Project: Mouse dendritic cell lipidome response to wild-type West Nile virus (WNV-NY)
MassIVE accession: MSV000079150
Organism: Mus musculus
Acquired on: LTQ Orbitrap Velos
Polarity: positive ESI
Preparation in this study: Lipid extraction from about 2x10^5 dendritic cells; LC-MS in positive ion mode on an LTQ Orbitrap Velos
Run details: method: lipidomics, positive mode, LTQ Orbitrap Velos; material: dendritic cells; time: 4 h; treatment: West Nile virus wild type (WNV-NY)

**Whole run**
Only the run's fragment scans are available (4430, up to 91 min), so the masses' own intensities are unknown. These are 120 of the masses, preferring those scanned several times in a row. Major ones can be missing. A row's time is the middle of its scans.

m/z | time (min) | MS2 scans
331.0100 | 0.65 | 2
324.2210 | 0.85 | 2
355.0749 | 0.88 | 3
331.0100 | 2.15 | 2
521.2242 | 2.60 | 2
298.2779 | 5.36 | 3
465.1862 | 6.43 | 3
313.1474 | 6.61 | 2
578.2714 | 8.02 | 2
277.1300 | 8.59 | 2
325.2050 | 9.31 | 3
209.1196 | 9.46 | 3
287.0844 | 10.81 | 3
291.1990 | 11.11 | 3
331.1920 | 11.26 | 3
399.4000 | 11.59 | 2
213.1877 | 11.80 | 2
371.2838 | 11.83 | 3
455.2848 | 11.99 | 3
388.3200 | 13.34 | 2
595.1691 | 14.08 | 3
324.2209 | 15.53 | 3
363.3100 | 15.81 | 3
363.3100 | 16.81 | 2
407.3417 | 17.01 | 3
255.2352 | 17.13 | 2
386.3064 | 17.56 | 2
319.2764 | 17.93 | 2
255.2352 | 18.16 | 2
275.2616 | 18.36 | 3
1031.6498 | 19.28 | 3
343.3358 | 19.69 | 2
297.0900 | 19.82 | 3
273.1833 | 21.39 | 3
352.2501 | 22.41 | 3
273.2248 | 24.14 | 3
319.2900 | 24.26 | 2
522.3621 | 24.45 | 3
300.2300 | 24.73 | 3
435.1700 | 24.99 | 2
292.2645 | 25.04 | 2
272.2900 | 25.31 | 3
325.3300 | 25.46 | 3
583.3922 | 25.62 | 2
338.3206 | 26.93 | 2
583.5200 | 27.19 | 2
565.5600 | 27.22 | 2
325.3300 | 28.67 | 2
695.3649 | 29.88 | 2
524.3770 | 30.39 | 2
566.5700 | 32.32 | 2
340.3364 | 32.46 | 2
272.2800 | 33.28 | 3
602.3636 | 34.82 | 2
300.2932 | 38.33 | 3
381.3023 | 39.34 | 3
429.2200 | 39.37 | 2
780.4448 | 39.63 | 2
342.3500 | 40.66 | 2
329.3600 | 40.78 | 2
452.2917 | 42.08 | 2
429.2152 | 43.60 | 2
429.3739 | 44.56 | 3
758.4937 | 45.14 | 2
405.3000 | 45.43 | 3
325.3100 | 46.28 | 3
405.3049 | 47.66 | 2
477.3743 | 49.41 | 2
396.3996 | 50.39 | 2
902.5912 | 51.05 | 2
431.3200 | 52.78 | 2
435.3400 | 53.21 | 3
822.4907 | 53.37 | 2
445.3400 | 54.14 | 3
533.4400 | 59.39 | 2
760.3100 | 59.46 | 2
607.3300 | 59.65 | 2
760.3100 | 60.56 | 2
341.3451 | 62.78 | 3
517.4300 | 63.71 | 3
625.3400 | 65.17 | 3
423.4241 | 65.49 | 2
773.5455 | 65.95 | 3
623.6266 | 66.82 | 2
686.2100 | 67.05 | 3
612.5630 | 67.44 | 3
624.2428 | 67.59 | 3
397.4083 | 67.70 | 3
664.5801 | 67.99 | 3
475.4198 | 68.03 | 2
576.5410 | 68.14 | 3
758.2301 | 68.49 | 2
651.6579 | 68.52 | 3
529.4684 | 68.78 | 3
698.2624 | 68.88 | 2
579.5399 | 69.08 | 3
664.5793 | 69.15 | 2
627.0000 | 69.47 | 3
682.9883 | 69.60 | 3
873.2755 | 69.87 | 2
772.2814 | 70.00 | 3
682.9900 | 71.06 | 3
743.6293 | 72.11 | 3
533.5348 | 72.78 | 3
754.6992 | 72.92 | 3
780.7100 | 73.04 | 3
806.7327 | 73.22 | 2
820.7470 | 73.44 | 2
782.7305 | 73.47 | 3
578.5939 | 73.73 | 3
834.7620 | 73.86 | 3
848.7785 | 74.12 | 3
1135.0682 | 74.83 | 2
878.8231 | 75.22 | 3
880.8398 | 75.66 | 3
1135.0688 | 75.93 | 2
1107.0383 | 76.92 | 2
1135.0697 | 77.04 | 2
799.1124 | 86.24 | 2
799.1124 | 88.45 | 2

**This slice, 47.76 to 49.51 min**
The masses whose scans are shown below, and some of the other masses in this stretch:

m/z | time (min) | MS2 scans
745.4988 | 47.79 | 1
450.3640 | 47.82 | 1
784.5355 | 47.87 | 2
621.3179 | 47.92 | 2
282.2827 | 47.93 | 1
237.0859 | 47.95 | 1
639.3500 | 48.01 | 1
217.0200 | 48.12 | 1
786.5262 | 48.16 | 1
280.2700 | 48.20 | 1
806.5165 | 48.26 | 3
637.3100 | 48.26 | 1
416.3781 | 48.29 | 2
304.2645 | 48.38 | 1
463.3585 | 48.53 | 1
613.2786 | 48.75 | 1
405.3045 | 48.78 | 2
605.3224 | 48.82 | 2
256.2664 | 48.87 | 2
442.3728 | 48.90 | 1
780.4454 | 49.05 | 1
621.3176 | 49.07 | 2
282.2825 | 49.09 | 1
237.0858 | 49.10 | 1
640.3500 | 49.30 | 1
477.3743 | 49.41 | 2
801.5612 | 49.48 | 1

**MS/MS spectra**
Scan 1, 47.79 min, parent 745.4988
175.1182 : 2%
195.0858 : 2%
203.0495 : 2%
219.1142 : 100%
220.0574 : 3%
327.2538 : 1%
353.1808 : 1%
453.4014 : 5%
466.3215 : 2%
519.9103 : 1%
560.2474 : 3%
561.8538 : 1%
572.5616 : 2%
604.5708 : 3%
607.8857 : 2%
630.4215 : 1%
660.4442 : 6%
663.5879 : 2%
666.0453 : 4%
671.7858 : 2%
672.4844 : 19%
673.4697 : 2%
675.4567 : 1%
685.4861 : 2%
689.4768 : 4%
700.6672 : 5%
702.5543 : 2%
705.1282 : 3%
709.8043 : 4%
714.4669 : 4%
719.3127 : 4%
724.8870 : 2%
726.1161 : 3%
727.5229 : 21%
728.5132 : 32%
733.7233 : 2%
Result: Tentative composition C44H65N4O6+. Another ion of the same compound would help confirm this. Estimated probability 0.51.
Peak assignments:
  660.4442 C40H58N3O5+
  219.1142 C12H15N2O2+

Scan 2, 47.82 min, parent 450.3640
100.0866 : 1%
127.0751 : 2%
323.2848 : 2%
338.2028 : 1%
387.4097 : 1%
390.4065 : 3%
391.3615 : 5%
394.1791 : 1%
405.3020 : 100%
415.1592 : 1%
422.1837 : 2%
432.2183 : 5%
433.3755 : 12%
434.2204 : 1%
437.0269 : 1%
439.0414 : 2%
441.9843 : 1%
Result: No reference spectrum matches. Formula candidates: C27H48NO4+ 0.19.

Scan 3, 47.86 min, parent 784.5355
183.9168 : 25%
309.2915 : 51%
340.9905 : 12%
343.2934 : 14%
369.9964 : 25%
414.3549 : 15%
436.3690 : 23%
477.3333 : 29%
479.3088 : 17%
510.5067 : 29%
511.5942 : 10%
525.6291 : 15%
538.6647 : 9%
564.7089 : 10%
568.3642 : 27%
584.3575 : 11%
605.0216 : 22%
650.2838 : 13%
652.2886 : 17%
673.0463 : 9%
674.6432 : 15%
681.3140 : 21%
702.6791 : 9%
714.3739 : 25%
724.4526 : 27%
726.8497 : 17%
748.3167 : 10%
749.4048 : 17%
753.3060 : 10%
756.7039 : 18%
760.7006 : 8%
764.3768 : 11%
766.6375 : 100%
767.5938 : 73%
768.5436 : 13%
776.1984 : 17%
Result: Tentative composition C48H70N3O6+. Another ion of the same compound would help confirm this. Some main peaks are unassigned, so the spectrum may be mixed.

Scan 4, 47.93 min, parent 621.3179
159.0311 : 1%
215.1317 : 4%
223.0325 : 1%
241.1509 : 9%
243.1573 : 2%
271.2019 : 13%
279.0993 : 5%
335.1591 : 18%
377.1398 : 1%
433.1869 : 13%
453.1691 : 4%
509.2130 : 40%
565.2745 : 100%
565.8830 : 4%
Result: Ion formula C33H51O7P2+; adduct and structure open. A better scan would help confirm this. Some main peaks are unassigned, so the spectrum may be mixed.

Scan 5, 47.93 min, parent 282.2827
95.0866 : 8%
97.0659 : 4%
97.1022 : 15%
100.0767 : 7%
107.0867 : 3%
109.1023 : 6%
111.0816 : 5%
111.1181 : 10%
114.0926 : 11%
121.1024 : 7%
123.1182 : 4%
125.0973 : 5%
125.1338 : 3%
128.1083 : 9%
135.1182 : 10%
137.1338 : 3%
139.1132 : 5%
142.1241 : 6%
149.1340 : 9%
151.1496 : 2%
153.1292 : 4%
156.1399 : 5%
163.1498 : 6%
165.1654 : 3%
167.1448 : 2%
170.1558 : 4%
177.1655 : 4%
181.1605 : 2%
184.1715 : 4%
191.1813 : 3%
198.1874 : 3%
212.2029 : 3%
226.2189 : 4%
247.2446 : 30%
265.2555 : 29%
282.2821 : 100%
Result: Tentatively the lipid FA 18:1 amide (C18H35NO, [M+H]+). Estimated probability 0.53.
Peak assignments:
  282.2821 C18H36NO+ precursor
  265.2555 C18H33O+
  247.2446 C18H31+
  226.2189 C14H28NO+
  212.2029 C13H26NO+
  198.1874 C12H24NO+
  184.1715 C11H22NO+
  181.1605 C12H21O+
  170.1558 C10H20NO+
  167.1448 C11H19O+
  165.1654 C12H21+
  156.1399 C9H18NO+
  153.1292 C10H17O+
  151.1496 C11H19+
  149.1340 C11H17+
  142.1241 C8H16NO+
  139.1132 C9H15O+
  137.1338 C10H17+
  135.1182 C10H15+
  128.1083 C7H14NO+
  125.1338 C9H17+
  125.0973 C8H13O+
  123.1182 C9H15+
  121.1024 C9H13+
  114.0926 C6H12NO+
  111.1181 C8H15+
  111.0816 C7H11O+
  109.1023 C8H13+
  107.0867 C8H11+
  100.0767 C5H10NO+
  97.1022 C7H13+
  97.0659 C6H9O+
  95.0866 C7H11+

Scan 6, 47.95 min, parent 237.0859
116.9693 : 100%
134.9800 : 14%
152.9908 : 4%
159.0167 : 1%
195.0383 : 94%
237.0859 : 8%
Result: Reads as calcium adduct ion (CaC8H21O3S+). Estimated probability 0.93.

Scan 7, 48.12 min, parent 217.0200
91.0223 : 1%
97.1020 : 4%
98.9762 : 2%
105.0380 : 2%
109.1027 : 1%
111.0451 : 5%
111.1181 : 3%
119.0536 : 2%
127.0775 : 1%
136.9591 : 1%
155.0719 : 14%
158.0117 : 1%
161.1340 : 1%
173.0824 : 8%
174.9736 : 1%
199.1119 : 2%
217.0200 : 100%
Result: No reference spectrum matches. Formula: undetermined.

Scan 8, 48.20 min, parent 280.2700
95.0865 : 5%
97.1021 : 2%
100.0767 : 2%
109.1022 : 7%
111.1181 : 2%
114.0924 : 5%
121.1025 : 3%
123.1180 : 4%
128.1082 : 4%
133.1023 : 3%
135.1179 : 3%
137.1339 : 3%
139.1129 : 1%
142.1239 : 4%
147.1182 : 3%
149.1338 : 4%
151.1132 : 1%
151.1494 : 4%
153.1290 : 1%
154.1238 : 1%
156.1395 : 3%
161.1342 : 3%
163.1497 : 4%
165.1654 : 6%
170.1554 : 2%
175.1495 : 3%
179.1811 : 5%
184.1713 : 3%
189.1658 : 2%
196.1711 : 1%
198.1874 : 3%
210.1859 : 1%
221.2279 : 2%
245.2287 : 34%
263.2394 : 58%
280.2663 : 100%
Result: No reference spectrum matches. Formula: undetermined.

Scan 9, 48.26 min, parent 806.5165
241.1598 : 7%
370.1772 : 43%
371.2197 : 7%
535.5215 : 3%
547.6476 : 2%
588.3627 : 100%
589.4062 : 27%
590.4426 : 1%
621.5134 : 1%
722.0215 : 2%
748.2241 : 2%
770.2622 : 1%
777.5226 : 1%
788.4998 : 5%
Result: C48H69N3NaO6+; most likely C48H69N3O6 as [M+Na]+. No structure assigned. Estimated probability 0.75. Likely class: Benzene and substituted derivatives. A better scan would help confirm this.
Peak assignments:
  588.3627 C37H47N3NaO2+
  370.1772 C18H25N3NaO4+

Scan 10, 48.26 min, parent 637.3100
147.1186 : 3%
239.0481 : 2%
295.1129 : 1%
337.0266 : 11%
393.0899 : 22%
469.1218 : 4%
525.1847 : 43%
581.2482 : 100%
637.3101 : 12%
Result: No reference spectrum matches. Formula candidates: C27H50NaO15+ 0.68. The first would be C27H50O15 as [M+Na]+. Assuming C27H50NaO15+: fragments: 581.2482 C23H42NaO15+, 525.1847 C19H34NaO15+, 469.1218 C15H26NaO15+, 393.0899 C11H21O15+. Neutral losses: C4H8 to 581.2482.

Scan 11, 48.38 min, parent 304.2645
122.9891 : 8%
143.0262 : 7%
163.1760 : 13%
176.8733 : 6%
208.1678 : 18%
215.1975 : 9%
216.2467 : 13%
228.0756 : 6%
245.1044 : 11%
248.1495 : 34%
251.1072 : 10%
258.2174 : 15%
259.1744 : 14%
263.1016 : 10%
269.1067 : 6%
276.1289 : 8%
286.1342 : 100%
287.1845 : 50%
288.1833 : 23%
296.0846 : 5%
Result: Tentative composition C18H35NNaO+. Another ion of the same compound would help confirm this. Some main peaks are unassigned, so the spectrum may be mixed.

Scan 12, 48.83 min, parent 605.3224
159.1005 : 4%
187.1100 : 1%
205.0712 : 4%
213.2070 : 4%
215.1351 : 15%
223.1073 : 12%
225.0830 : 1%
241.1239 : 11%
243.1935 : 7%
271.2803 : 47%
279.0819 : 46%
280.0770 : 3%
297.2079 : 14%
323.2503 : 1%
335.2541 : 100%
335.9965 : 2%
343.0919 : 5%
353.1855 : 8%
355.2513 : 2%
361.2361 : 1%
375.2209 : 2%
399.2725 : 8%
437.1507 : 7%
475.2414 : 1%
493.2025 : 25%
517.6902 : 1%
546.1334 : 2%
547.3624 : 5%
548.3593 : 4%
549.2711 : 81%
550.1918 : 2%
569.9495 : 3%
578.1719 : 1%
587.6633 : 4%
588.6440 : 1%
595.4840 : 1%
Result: Ion formula C33H51O6P2+; adduct and structure open. A better scan would help confirm this.

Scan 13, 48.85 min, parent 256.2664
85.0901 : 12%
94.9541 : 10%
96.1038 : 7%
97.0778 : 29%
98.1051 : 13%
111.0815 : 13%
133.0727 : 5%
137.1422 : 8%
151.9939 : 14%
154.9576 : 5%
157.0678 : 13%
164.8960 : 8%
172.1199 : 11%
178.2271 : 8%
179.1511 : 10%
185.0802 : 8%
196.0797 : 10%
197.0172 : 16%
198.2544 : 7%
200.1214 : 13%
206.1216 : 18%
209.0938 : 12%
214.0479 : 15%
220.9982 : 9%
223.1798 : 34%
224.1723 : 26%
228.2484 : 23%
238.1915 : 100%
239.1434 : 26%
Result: Tentative composition C16H34NO+. Some main peaks are unassigned, so the spectrum may be mixed.

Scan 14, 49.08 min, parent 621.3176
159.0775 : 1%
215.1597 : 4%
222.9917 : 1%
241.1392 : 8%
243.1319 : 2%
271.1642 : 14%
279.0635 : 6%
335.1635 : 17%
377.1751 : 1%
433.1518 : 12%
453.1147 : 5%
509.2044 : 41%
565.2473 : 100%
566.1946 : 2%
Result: Ion formula C33H51O7P2+; adduct and structure open. A better scan would help confirm this.

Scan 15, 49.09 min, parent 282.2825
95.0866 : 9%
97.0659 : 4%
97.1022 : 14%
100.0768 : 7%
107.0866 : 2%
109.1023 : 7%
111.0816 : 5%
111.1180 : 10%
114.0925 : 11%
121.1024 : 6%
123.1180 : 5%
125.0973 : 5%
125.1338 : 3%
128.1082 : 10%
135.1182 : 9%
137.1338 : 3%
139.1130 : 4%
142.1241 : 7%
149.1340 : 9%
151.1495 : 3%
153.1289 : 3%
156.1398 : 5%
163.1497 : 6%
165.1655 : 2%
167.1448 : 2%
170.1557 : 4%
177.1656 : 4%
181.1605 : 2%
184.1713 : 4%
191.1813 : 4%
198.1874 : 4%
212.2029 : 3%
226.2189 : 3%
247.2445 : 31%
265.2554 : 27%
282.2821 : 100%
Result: Tentatively the lipid FA 18:1 amide (C18H35NO, [M+H]+). Estimated probability 0.50.
Peak assignments:
  282.2821 C18H36NO+ precursor
  265.2554 C18H33O+
  247.2445 C18H31+
  226.2189 C14H28NO+
  212.2029 C13H26NO+
  198.1874 C12H24NO+
  184.1713 C11H22NO+
  181.1605 C12H21O+
  170.1557 C10H20NO+
  167.1448 C11H19O+
  165.1655 C12H21+
  156.1398 C9H18NO+
  153.1289 C10H17O+
  151.1495 C11H19+
  149.1340 C11H17+
  142.1241 C8H16NO+
  139.1130 C9H15O+
  137.1338 C10H17+
  135.1182 C10H15+
  128.1082 C7H14NO+
  125.1338 C9H17+
  125.0973 C8H13O+
  123.1180 C9H15+
  121.1024 C9H13+
  114.0925 C6H12NO+
  111.1180 C8H15+
  111.0816 C7H11O+
  109.1023 C8H13+
  107.0866 C8H11+
  100.0768 C5H10NO+
  97.1022 C7H13+
  97.0659 C6H9O+
  95.0866 C7H11+

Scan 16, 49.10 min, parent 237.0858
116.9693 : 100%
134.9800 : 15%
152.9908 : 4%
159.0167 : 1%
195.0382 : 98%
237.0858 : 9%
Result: Reads as calcium adduct ion (CaC8H21O3S+). Estimated probability 0.93.

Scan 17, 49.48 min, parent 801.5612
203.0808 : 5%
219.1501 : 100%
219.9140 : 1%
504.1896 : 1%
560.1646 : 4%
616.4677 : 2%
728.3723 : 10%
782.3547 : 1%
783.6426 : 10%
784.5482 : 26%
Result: Tentative composition C48H73N4O6+. Another ion of the same compound would help confirm this.

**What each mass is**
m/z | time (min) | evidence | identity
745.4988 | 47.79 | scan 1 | tentatively C44H65N4O6+
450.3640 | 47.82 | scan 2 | unknown
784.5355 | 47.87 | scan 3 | tentatively C48H70N3O6+ (the spectrum may be mixed)
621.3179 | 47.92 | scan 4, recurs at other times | probably C33H51O7P2+ (the spectrum may be mixed) (perhaps background, or a peak's tail)
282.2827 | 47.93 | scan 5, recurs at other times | tentatively FA 18:1 amide, C18H35NO [M+H]+, usually a lab contaminant (perhaps background, or a peak's tail)
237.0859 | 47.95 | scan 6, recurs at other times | probably a calcium adduct ion (perhaps background, or a peak's tail)
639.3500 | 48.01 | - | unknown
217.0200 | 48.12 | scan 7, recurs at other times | unknown (perhaps background, or a peak's tail)
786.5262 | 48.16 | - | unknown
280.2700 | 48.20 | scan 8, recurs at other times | unknown (perhaps background, or a peak's tail)
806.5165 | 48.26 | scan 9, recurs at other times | probably C48H69N3O6 [M+Na]+ (perhaps background, or a peak's tail)
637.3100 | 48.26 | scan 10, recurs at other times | unknown (perhaps background, or a peak's tail)
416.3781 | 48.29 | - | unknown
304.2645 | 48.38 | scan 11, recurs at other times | tentatively C18H35NNaO+ (the spectrum may be mixed) (perhaps background, or a peak's tail)
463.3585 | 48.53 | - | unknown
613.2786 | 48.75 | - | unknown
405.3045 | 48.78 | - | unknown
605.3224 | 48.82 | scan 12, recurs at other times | probably C33H51O6P2+ (perhaps background, or a peak's tail)
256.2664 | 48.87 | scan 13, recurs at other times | tentatively C16H34NO+ (the spectrum may be mixed) (perhaps background, or a peak's tail)
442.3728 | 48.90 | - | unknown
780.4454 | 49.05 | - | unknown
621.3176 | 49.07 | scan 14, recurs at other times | probably C33H51O7P2+ (perhaps background, or a peak's tail)
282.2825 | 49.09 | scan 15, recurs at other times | tentatively FA 18:1 amide, C18H35NO [M+H]+, usually a lab contaminant (perhaps background, or a peak's tail)
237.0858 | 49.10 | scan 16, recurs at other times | probably a calcium adduct ion (perhaps background, or a peak's tail)
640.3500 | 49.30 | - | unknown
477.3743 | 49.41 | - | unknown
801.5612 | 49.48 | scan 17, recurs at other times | tentatively C48H73N4O6+ (perhaps background, or a peak's tail)